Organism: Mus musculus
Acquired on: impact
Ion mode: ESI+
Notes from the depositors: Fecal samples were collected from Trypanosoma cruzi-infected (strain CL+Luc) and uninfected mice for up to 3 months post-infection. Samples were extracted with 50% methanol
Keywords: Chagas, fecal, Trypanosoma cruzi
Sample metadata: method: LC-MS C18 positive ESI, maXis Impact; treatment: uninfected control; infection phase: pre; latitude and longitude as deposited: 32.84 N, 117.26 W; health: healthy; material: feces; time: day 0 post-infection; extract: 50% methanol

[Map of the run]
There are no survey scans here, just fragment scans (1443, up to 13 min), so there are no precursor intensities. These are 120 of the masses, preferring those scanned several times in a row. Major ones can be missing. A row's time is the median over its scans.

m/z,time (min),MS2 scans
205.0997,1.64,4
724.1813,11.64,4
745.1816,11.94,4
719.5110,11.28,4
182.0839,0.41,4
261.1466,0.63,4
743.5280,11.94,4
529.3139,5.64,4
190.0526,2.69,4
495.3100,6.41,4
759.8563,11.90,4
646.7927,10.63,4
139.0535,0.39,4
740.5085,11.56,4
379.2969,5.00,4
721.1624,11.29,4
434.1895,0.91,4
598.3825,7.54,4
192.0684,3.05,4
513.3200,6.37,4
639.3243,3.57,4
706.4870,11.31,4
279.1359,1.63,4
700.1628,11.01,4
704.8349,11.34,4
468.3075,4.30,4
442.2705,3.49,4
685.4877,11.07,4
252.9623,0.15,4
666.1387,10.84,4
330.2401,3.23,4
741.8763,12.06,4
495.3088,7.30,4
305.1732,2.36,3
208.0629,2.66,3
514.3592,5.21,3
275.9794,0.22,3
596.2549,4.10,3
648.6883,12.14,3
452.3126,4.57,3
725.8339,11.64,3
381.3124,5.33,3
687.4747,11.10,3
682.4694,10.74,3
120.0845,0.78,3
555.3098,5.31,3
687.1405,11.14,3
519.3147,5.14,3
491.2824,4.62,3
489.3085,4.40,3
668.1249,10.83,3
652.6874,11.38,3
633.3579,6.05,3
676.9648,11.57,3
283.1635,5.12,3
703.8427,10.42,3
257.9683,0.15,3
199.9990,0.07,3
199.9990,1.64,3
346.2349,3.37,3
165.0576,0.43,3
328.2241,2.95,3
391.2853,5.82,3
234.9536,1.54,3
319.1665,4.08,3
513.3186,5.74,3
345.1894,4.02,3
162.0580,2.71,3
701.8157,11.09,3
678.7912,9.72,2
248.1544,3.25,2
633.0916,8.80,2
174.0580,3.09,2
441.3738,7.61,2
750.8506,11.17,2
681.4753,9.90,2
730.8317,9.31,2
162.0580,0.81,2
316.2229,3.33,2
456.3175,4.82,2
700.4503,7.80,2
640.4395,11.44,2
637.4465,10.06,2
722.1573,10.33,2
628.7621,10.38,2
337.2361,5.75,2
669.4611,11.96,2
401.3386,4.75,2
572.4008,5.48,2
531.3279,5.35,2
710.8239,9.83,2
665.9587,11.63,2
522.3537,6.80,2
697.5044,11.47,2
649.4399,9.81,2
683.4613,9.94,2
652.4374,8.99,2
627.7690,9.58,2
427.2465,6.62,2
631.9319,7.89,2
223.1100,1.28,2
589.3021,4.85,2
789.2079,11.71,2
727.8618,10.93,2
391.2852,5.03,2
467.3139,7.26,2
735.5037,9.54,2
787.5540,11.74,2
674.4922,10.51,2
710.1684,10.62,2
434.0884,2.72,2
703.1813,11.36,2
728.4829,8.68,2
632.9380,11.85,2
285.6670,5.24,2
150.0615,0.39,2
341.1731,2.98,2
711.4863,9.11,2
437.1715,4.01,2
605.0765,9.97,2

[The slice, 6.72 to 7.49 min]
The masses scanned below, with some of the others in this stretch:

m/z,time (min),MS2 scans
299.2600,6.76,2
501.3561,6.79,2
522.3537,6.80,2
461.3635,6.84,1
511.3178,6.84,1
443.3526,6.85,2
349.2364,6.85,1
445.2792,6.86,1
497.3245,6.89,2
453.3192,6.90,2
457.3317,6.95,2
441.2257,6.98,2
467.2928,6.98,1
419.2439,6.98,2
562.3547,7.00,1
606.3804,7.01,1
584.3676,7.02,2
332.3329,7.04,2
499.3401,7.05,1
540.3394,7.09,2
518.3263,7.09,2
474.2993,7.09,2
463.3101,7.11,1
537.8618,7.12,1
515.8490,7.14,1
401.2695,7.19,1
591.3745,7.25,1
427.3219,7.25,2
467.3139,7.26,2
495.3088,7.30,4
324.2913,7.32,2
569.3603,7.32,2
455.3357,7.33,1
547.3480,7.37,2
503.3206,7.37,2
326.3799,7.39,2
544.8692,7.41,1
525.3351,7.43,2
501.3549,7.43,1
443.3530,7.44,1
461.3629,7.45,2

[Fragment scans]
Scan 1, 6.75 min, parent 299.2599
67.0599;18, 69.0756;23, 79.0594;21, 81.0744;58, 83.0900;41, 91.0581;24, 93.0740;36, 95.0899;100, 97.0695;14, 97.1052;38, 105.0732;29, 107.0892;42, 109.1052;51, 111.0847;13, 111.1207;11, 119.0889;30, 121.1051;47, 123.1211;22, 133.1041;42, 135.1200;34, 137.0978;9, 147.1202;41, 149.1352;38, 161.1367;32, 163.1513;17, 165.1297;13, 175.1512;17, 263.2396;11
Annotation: The ion is C18H35O3+. A better scan would help confirm this. Some main peaks are unassigned, so the spectrum may be mixed.

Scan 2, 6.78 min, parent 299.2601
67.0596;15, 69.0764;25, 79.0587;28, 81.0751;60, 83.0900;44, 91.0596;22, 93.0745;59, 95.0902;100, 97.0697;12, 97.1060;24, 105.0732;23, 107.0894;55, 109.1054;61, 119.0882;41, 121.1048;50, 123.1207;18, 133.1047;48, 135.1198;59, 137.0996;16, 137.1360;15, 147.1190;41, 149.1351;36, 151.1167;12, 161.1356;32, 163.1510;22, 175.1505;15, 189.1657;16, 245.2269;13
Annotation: The ion is C18H35O3+. A better scan would help confirm this. Some main peaks are unassigned, so the spectrum may be mixed.

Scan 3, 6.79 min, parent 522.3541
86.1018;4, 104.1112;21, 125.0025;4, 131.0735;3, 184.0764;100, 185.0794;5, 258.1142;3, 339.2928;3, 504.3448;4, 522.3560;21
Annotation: The ion is C26H53NO7P+. A better scan would help confirm this.

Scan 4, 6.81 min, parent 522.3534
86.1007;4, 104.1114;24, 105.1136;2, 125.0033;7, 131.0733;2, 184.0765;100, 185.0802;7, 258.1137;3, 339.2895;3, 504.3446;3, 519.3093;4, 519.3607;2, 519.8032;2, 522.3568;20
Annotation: Ion formula probably C26H53NO7P+. A better scan would help confirm this.

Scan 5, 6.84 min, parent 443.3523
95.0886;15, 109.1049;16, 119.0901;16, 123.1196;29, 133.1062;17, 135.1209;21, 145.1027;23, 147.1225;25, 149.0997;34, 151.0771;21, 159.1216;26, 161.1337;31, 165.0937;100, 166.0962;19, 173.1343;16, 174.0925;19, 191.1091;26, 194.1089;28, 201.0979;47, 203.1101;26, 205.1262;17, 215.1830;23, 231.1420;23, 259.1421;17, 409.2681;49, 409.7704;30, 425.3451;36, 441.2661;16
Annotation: Ion formula probably C29H47O3+. Some main peaks are unassigned, so the spectrum may be mixed.

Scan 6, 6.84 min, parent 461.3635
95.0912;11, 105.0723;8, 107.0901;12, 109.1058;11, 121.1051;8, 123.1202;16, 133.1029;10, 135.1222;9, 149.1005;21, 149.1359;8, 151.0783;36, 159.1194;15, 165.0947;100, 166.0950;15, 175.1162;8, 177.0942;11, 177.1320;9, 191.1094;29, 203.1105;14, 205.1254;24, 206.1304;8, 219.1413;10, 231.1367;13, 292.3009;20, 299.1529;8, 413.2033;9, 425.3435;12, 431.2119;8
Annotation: Ion formula probably C29H49O4+. Another ion of the same compound would help confirm this. Some main peaks are unassigned, so the spectrum may be mixed.

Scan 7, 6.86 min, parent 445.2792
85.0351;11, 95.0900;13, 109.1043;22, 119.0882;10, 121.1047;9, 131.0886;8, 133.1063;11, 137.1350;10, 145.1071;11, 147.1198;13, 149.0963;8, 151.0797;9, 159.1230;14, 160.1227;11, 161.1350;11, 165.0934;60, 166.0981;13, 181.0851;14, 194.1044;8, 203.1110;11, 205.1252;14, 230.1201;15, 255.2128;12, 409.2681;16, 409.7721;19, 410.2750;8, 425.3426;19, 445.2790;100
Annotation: Formula: undetermined. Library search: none.

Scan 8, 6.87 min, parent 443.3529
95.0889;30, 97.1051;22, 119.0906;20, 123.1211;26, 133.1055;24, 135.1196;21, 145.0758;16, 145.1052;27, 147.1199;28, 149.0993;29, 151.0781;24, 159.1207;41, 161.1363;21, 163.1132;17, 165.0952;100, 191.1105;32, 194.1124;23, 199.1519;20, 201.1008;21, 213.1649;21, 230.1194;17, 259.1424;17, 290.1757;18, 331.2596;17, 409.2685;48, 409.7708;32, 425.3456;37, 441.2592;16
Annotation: The ion is C29H47O3+. Some main peaks are unassigned, so the spectrum may be mixed.

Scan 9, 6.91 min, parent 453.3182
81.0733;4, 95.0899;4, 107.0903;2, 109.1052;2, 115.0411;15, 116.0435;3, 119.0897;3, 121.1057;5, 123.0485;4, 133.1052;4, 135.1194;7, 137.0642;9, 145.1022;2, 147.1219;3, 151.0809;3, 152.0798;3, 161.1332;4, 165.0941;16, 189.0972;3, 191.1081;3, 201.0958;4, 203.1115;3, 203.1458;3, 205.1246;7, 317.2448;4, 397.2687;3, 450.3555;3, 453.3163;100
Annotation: Formula: undetermined. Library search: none.

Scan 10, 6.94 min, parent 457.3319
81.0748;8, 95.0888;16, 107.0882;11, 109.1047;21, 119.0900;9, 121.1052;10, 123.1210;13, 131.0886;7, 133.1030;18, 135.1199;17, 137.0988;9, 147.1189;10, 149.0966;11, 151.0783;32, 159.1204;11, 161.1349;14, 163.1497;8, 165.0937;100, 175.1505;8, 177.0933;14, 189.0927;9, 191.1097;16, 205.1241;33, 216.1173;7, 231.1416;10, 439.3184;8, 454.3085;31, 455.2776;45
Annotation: Ion formula probably C29H45O4+. A better scan would help confirm this.

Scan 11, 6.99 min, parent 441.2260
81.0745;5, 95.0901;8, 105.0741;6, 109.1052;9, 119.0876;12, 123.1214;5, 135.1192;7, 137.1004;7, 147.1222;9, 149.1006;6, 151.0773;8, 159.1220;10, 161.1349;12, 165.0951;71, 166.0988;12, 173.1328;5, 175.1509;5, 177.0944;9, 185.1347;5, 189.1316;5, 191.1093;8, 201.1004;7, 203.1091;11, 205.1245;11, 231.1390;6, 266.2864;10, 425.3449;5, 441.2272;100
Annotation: The ion is C24H34NaO6+. A better scan would help confirm this.

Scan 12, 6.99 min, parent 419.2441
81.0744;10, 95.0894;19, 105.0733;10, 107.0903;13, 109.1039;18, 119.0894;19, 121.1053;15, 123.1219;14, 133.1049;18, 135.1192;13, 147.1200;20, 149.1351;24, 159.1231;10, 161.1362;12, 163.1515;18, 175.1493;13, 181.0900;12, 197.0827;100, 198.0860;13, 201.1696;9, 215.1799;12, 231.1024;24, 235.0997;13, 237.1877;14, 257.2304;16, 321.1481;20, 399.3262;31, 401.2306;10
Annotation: Ion formula probably C24H35O6+. A better scan would help confirm this. Some main peaks are unassigned, so the spectrum may be mixed.

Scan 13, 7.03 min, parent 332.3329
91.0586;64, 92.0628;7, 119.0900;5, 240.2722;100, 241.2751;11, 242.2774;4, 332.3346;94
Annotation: Likely Benzyl-dimethyl-tetradecylammonium, CCCCCCCCCCCCCC[N+](C)(C)Cc1ccccc1 or a close isomer (C23H42N, [M]+). Estimated probability 0.89. Class: Benzene and substituted derivatives. A better scan would help confirm this.
Peak assignments:
- 240.2722: C16H34N+ (C7H8 lost)
- 332.3346: C23H42N+ (precursor)

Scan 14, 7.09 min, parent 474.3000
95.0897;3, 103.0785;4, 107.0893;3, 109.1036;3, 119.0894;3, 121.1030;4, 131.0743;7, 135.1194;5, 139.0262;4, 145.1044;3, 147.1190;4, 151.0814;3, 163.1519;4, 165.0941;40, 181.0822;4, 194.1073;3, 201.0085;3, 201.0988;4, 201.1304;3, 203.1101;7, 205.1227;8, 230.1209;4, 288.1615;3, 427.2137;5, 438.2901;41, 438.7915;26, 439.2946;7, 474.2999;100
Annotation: Formula: undetermined. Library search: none.

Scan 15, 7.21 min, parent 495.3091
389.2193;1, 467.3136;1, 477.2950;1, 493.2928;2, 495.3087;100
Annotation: Ion formula probably C26H43N2O7+. A better scan would help confirm this.

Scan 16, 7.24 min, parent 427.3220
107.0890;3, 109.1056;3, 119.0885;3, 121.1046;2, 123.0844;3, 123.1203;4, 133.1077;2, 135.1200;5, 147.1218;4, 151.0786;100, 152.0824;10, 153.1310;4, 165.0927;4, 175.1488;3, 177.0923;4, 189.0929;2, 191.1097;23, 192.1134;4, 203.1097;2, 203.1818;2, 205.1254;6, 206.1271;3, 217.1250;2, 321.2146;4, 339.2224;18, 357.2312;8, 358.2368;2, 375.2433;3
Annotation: Ion formula probably C28H43O3+. Some main peaks are unassigned, so the spectrum may be mixed.

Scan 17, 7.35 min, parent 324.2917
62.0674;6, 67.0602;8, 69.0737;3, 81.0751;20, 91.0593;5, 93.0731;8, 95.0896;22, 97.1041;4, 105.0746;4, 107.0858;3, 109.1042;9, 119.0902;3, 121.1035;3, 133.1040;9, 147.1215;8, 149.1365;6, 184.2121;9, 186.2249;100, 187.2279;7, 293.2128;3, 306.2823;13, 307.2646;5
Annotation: The ion is C20H38NO2+. Some main peaks are unassigned, so the spectrum may be mixed.

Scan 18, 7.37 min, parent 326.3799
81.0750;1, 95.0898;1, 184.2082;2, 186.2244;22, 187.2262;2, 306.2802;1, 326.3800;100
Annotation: Didecyl-dimethylammonium, CCCCCCCCCC[N+](C)(C)CCCCCCCCCC or a close isomer (C22H48N, [M]+). Estimated probability 0.96. Class: Organonitrogen compounds.
Peak assignments:
- 184.2082: C12H26N+
- 186.2244: C12H28N+
- 326.3800: C22H48N+ (precursor)

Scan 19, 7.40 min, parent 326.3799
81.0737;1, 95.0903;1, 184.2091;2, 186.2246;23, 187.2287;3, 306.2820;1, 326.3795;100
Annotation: [M]+ of C22H48N; a weak lead is Didecyl-dimethylammonium, CCCCCCCCCC[N+](C)(C)CCCCCCCCCC or something close to it. A better scan would help confirm this. Estimated probability 0.53.
Peak assignments:
- 186.2246: C12H28N+
- 326.3795: C22H48N+ (precursor)
Ranked candidates for C22H48N [M]+:
- Didecyl-dimethylammonium, CCCCCCCCCC[N+](C)(C)CCCCCCCCCC (0.27)
- none of these (0.73)

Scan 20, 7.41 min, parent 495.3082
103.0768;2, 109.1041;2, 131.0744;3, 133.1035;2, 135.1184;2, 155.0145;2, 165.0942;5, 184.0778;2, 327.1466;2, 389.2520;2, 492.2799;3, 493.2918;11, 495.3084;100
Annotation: Formula: undetermined. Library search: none.

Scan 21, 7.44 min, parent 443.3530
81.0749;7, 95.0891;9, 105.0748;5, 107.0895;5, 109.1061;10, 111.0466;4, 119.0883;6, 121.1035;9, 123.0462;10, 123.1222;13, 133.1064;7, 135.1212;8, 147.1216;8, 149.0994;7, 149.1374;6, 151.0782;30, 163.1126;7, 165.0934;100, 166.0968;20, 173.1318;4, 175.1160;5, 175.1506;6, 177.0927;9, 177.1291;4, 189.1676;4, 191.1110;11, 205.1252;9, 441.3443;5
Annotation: The ion is C29H47O3+. Estimated probability 0.98. Class: Prenol lipids.
Peak assignments:
- 123.0462: C7H7O2+
- 163.1126: C11H15O+
- 165.0934: C10H13O2+
- 177.0927: C11H13O2+
- 177.1291: C12H17O+
- 205.1252: C13H17O2+
Ranked candidates for C29H48O4 [M+H-H2O]+:
- 13'-carboxy-alpha-tocopherol, Cc1c(C)c2c(c(C)c1O)CCC(C)(CCCC(C)CCCC(C)CCCC(C)C(=O)O)O2 (0.21)
- none of these (0.79)

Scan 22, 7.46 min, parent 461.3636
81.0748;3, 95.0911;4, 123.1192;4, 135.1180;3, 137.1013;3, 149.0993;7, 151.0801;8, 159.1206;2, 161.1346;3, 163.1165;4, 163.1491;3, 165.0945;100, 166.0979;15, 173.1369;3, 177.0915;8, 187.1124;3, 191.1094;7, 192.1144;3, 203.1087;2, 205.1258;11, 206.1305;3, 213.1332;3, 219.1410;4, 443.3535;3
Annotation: The ion is C29H49O4+. A better scan would help confirm this. Some main peaks are unassigned, so the spectrum may be mixed.

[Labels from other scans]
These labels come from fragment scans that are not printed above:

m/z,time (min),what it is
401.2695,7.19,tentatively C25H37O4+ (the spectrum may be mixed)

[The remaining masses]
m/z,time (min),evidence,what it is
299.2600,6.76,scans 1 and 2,probably C18H35O3+ (the spectrum may be mixed)
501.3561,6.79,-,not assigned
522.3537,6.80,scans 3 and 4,probably C26H53NO7P+
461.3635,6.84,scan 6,tentatively C29H49O4+ (the spectrum may be mixed)
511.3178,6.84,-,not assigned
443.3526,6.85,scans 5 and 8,tentatively C29H47O3+ (the spectrum may be mixed)
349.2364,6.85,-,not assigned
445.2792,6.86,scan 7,not assigned
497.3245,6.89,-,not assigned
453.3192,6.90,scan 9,not assigned
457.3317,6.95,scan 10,tentatively C29H45O4+
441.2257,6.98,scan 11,probably C24H34NaO6+
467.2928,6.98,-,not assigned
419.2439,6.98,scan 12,tentatively C24H35O6+ (the spectrum may be mixed)
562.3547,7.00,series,"probably a PEG-type polymer or detergent, one of a series with steps of C2H4O"
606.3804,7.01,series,"probably a PEG-type polymer or detergent, one of a series with steps of C2H4O"
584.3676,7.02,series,"probably a PEG-type polymer or detergent, one of a series with steps of C2H4O"
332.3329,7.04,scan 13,"likely Benzyl-dimethyl-tetradecylammonium or an isomer, C23H42N [M]+, usually a lab contaminant"
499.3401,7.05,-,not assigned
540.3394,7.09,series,"probably a PEG-type polymer or detergent, one of a series with steps of C2H4O"
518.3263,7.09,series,"probably a PEG-type polymer or detergent, one of a series with steps of C2H4O"
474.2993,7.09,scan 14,not assigned
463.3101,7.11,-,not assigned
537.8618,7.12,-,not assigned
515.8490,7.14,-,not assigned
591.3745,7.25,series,"probably a PEG-type polymer or detergent, one of a series with steps of C2H4O"
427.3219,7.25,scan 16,tentatively C28H43O3+ (the spectrum may be mixed)
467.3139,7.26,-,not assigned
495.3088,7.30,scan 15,tentatively C26H43N2O7+
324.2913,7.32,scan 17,probably C20H38NO2+ (the spectrum may be mixed)
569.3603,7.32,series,"probably a PEG-type polymer or detergent, one of a series with steps of C2H4O"
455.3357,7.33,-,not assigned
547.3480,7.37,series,"probably a PEG-type polymer or detergent, one of a series with steps of C2H4O"
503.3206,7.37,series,"probably a PEG-type polymer or detergent, one of a series with steps of C2H4O"
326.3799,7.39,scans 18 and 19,"Didecyl-dimethylammonium or an isomer, C22H48N [M]+, usually a lab contaminant"
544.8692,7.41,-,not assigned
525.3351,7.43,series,"probably a PEG-type polymer or detergent, one of a series with steps of C2H4O"
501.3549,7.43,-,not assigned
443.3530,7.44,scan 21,C29H47O3+
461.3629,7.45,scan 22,probably C29H49O4+ (the spectrum may be mixed)